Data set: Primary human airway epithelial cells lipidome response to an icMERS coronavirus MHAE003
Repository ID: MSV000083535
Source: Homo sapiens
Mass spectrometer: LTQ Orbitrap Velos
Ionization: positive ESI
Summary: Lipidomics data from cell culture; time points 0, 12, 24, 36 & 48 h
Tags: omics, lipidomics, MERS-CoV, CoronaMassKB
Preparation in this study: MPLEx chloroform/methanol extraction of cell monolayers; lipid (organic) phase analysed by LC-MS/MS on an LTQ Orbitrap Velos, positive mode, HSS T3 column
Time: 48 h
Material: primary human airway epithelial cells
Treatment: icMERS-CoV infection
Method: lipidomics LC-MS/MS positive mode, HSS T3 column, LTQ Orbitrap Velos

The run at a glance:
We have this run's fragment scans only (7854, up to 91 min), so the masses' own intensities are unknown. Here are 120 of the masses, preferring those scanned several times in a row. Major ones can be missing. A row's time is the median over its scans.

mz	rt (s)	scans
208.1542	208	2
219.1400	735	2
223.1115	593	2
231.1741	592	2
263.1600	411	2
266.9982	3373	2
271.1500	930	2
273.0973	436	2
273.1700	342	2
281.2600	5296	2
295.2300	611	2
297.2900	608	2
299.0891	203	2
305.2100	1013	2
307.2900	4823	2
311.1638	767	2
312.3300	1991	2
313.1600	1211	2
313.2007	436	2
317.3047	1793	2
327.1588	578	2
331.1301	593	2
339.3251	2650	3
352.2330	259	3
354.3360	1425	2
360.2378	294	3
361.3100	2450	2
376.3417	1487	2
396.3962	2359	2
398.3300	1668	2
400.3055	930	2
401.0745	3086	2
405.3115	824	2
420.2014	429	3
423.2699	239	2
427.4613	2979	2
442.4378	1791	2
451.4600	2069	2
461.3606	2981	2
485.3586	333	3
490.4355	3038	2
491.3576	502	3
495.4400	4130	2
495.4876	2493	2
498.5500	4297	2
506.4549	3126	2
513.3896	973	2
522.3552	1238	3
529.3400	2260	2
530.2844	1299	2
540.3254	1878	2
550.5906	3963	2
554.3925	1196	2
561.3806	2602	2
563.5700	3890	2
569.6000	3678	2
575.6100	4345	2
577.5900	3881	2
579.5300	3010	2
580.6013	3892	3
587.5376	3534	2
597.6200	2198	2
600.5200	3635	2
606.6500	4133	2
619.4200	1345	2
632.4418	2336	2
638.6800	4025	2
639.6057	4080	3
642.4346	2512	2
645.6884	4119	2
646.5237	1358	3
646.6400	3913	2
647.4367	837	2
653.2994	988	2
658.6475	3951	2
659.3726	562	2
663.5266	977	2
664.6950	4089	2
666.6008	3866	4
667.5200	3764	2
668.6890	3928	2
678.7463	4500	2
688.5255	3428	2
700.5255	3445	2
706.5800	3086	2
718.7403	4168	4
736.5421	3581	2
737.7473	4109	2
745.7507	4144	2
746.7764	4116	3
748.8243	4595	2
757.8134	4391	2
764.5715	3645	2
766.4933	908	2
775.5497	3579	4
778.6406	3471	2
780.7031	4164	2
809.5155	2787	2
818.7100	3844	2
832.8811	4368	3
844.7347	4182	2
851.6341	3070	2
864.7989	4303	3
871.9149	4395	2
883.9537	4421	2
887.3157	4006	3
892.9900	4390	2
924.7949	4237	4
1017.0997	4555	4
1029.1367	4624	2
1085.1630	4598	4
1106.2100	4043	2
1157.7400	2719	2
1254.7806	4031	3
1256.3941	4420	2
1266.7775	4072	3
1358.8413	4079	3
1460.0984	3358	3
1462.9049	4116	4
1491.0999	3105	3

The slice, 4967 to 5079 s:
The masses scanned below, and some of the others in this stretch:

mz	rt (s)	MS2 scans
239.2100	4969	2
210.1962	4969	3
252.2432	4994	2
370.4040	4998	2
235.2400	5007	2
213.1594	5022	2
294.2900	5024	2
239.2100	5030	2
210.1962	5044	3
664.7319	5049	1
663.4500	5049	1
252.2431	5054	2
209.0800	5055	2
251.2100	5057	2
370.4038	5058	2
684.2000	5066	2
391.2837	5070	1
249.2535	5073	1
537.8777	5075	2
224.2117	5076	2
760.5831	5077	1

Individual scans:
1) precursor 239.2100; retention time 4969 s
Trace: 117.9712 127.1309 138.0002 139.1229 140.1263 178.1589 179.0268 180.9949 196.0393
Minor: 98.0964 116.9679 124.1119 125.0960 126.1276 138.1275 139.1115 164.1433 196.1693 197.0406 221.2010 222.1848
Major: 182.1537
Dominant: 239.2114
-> The ion is C14H27N2O+.
Assigned peaks:
- 239.2114 = precursor
- 222.1848 = C14H24NO+ (loss of NH3)
- 221.2010 = C14H25N2+ (loss of H2O)
- 196.1693 = C12H22NO+ (loss of C2H5N)
- 182.1537 = C11H20NO+ (loss of C3H7N)
- 178.1589 = C12H20N+ (loss of C2H7NO)
- 164.1433 = C11H18N+ (loss of C3H9NO)
- 139.1229 = C8H15N2+ (loss of C6H12O)
- 139.1115 = C9H15O+ (loss of C5H12N2)
- 138.1275 = C9H16N+ (loss of C5H11NO)
- 126.1276 = C8H16N+ (loss of C6H11NO)
- 125.0960 = C8H13O+ (loss of C6H14N2)
- 124.1119 = C8H14N+ (loss of C6H13NO)
- 98.0964 = C6H12N+ (loss of C8H15NO)

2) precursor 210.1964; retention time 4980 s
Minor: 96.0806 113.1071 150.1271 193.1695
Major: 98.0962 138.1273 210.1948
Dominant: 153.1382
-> Ion C12H24N3+, likely [M+H]+ of C12H23N3; structure open.
Assigned peaks:
- 210.1948 = precursor
- 193.1695 = C12H21N2+ (loss of NH3)
- 153.1382 = C9H17N2+ (loss of C3H7N)
- 150.1271 = C10H16N+ (loss of C2H8N2)
- 138.1273 = C9H16N+ (loss of C3H8N2)
- 113.1071 = C6H13N2+ (loss of C6H11N)
- 98.0962 = C6H12N+ (loss of C6H12N2)
- 96.0806 = C6H10N+ (loss of C6H14N2)

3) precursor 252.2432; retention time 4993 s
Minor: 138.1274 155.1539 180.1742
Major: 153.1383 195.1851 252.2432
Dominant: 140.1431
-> Ion C15H30N3+, likely [M+H]+ of C15H29N3; structure open.
Assigned peaks:
- 252.2432 = precursor
- 195.1851 = C12H23N2+ (loss of C3H7N)
- 180.1742 = C12H22N+ (loss of C3H8N2)
- 155.1539 = C9H19N2+ (loss of C6H11N)
- 153.1383 = C9H17N2+ (loss of C6H13N)
- 140.1431 = C9H18N+ (loss of C6H12N2)
- 138.1274 = C9H16N+ (loss of C6H14N2)

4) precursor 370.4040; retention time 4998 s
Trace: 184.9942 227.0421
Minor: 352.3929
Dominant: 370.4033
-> The ion is C24H52NO+.
Assigned peaks:
- 370.4033 = precursor
- 352.3929 = C24H50N+ (loss of H2O)

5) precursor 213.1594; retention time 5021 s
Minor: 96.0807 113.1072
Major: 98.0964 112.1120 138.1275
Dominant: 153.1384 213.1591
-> Ion C11H21N2O2+, likely [M+H]+ of C11H20N2O2; structure open.
Assigned peaks:
- 213.1591 = precursor
- 153.1384 = C9H17N2+ (loss of C2H4O2)
- 138.1275 = C9H16N+ (loss of C2H5NO2)
- 113.1072 = C6H13N2+ (loss of C5H8O2)
- 112.1120 = C7H14N+ (loss of C4H7NO2)
- 98.0964 = C6H12N+ (loss of C5H9NO2)
- 96.0807 = C6H10N+ (loss of C5H11NO2)

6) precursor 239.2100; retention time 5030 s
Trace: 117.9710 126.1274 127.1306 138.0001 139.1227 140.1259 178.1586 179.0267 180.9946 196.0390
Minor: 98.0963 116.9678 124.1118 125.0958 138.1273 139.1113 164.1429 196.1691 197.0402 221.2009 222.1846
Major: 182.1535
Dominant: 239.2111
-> The ion is C14H27N2O+.
Assigned peaks:
- 239.2111 = precursor
- 222.1846 = C14H24NO+ (loss of NH3)
- 221.2009 = C14H25N2+ (loss of H2O)
- 196.1691 = C12H22NO+ (loss of C2H5N)
- 182.1535 = C11H20NO+ (loss of C3H7N)
- 178.1586 = C12H20N+ (loss of C2H7NO)
- 164.1429 = C11H18N+ (loss of C3H9NO)
- 139.1227 = C8H15N2+ (loss of C6H12O)
- 139.1113 = C9H15O+ (loss of C5H12N2)
- 138.1273 = C9H16N+ (loss of C5H11NO)
- 126.1274 = C8H16N+ (loss of C6H11NO)
- 125.0958 = C8H13O+ (loss of C6H14N2)
- 124.1118 = C8H14N+ (loss of C6H13NO)
- 98.0963 = C6H12N+ (loss of C8H15NO)

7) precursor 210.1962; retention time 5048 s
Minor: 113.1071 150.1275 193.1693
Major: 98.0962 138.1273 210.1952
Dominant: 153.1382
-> Ion C12H24N3+, likely [M+H]+ of C12H23N3; structure open.
Assigned peaks:
- 210.1952 = precursor
- 193.1693 = C12H21N2+ (loss of NH3)
- 153.1382 = C9H17N2+ (loss of C3H7N)
- 150.1275 = C10H16N+ (loss of C2H8N2)
- 138.1273 = C9H16N+ (loss of C3H8N2)
- 113.1071 = C6H13N2+ (loss of C6H11N)
- 98.0962 = C6H12N+ (loss of C6H12N2)

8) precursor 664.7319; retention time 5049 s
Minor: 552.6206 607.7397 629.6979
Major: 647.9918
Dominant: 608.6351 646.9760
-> Reads as inorganic or metal-containing ion. This scan alone may not settle the call.

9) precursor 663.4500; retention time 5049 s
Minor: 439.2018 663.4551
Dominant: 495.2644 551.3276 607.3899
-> Likely Tris(2,4-di-tert-butylphenyl)phosphate, CC(C)(C)c1ccc(OP(=O)(Oc2ccc(C(C)(C)C)cc2C(C)(C)C)Oc2ccc(C(C)(C)C)cc2C(C)(C)C)c(C(C)(C)C)c1 (C42H63O4P, [M+H]+). Class: Organic phosphoric acids and derivatives.
Assigned peaks:
- 663.4551 = precursor
- 607.3899 = C38H56O4P+ (loss of C4H8)
- 551.3276 = C34H48O4P+ (loss of C8H16)
- 495.2644 = C30H40O4P+ (loss of C12H24)
- 439.2018 = C26H32O4P+
Possible structures for C42H63O4P [M+H]+ (probability):
- Tris(2,4-di-tert-butylphenyl)phosphate, CC(C)(C)c1ccc(OP(=O)(Oc2ccc(C(C)(C)C)cc2C(C)(C)C)Oc2ccc(C(C)(C)C)cc2C(C)(C)C)c(C(C)(C)C)c1 0.80
- tris(3,5-ditert-butylphenyl) phosphate, CC(C)(C)c1cc(OP(=O)(Oc2cc(C(C)(C)C)cc(C(C)(C)C)c2)Oc2cc(C(C)(C)C)cc(C(C)(C)C)c2)cc(C(C)(C)C)c1 0.04
- none of these 0.16

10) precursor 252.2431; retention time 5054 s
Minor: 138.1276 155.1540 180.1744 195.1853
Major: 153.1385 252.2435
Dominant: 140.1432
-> Ion C15H30N3+, likely [M+H]+ of C15H29N3; structure open.
Assigned peaks:
- 252.2435 = precursor
- 195.1853 = C12H23N2+ (loss of C3H7N)
- 180.1744 = C12H22N+ (loss of C3H8N2)
- 155.1540 = C9H19N2+ (loss of C6H11N)
- 153.1385 = C9H17N2+ (loss of C6H13N)
- 140.1432 = C9H18N+ (loss of C6H12N2)
- 138.1276 = C9H16N+ (loss of C6H14N2)

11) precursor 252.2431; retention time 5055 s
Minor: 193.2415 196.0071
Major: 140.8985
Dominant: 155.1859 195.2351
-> The ion is C15H30N3+. This scan alone may not settle the call. Some main peaks are unassigned, so the spectrum may be mixed.

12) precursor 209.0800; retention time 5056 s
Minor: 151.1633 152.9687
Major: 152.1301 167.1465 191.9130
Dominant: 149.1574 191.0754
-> Ion formula probably C11H13O4+. Some main peaks are unassigned, so the spectrum may be mixed.

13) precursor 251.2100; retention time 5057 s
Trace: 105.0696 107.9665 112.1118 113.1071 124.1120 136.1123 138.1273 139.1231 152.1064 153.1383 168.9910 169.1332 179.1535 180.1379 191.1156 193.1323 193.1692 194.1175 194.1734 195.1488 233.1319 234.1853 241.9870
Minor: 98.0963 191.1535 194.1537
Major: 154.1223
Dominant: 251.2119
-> Candidate ion formulas, none certain: C15H27N2O+ 0.77. The first would be C15H26N2O as [M+H]+. Under C15H27N2O+: assigned ions: 234.1853 C15H24NO+, 195.1488 C11H19N2O+, 194.1537 C12H20NO+, 193.1692 C12H21N2+, 193.1323 C11H17N2O+, 191.1535 C12H19N2+, 180.1379 C11H18NO+, 179.1535 C11H19N2+, 169.1332 C9H17N2O+, 154.1223 C9H16NO+, 153.1383 C9H17N2+, 152.1064 C9H14NO+, 139.1231 C8H15N2+, 138.1273 C9H16N+, 136.1123 C9H14N+, 124.1120 C8H14N+, 113.1071 C6H13N2+, 112.1118 C7H14N+, 105.0696 C8H9+, 98.0963 C6H12N+. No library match.

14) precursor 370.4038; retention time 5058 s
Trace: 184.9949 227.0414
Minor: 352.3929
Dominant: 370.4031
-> The ion is C24H52NO+.
Assigned peaks:
- 370.4031 = precursor
- 352.3929 = C24H50N+ (loss of H2O)

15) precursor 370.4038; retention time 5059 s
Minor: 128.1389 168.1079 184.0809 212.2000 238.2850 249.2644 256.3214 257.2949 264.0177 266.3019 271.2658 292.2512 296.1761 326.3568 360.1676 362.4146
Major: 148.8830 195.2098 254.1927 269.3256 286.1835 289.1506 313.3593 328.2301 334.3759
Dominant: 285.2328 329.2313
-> The ion is C24H52NO+. This scan alone may not settle the call. Some main peaks are unassigned, so the spectrum may be mixed.

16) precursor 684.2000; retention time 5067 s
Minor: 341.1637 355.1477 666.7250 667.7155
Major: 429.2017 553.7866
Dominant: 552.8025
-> Reads as siloxane background ion. This scan alone may not settle the call.

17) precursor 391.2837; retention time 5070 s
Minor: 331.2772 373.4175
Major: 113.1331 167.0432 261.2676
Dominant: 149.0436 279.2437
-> Ion formula probably C24H39O4+. Some main peaks are unassigned, so the spectrum may be mixed.

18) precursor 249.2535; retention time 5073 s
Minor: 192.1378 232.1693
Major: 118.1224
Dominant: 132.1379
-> Fragments with one fitting formula: 132.1379 C7H18NO+, 118.1224 C6H16NO+. Formula: undetermined. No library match.

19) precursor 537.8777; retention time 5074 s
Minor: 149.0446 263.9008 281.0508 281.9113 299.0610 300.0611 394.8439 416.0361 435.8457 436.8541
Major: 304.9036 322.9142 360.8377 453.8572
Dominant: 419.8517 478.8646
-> Reads as inorganic or metal-containing ion.

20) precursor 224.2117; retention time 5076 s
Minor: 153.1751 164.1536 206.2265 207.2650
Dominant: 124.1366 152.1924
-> The ion is C13H26N3+. This scan alone may not settle the call. Some main peaks are unassigned, so the spectrum may be mixed.

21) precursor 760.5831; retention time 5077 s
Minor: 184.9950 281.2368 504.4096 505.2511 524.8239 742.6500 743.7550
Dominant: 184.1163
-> Ion formula probably C42H83NO8P+. This scan alone may not settle the call. Some main peaks are unassigned, so the spectrum may be mixed.

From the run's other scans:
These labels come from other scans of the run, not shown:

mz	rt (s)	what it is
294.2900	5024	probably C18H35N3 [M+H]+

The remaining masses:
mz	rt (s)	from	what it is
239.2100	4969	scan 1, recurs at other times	C14H27N2O+ (perhaps background, or a peak's tail)
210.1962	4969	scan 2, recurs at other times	probably C12H23N3 [M+H]+ (perhaps background, or a peak's tail)
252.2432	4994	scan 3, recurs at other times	probably C15H29N3 [M+H]+ (perhaps background, or a peak's tail)
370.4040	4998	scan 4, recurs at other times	C24H52NO+ (perhaps background, or a peak's tail)
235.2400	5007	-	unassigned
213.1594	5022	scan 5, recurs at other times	probably C11H20N2O2 [M+H]+ (perhaps background, or a peak's tail)
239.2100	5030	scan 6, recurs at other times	C14H27N2O+ (perhaps background, or a peak's tail)
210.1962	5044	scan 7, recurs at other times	probably C12H23N3 [M+H]+ (perhaps background, or a peak's tail)
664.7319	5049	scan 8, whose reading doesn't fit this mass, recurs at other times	unassigned (perhaps background, or a peak's tail)
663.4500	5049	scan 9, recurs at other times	likely Tris(2,4-di-tert-butylphenyl)phosphate, C42H63O4P [M+H]+, usually a lab contaminant (perhaps background, or a peak's tail)
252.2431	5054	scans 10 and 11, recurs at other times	probably C15H29N3 [M+H]+ (perhaps background, or a peak's tail)
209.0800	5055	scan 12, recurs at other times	tentatively C11H13O4+ (the spectrum may be mixed) (perhaps background, or a peak's tail)
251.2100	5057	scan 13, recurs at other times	unassigned (perhaps background, or a peak's tail)
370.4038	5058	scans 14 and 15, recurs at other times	C24H52NO+ (perhaps background, or a peak's tail)
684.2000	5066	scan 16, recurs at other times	probably a siloxane background ion (perhaps background, or a peak's tail)
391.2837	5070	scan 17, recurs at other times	tentatively C24H39O4+ (the spectrum may be mixed) (perhaps background, or a peak's tail)
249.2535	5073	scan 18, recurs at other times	unassigned (perhaps background, or a peak's tail)
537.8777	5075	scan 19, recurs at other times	probably an inorganic or metal-containing ion (perhaps background, or a peak's tail)
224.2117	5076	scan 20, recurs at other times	probably C13H26N3+ (the spectrum may be mixed) (perhaps background, or a peak's tail)
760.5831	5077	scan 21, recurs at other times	tentatively C42H83NO8P+ (the spectrum may be mixed) (perhaps background, or a peak's tail)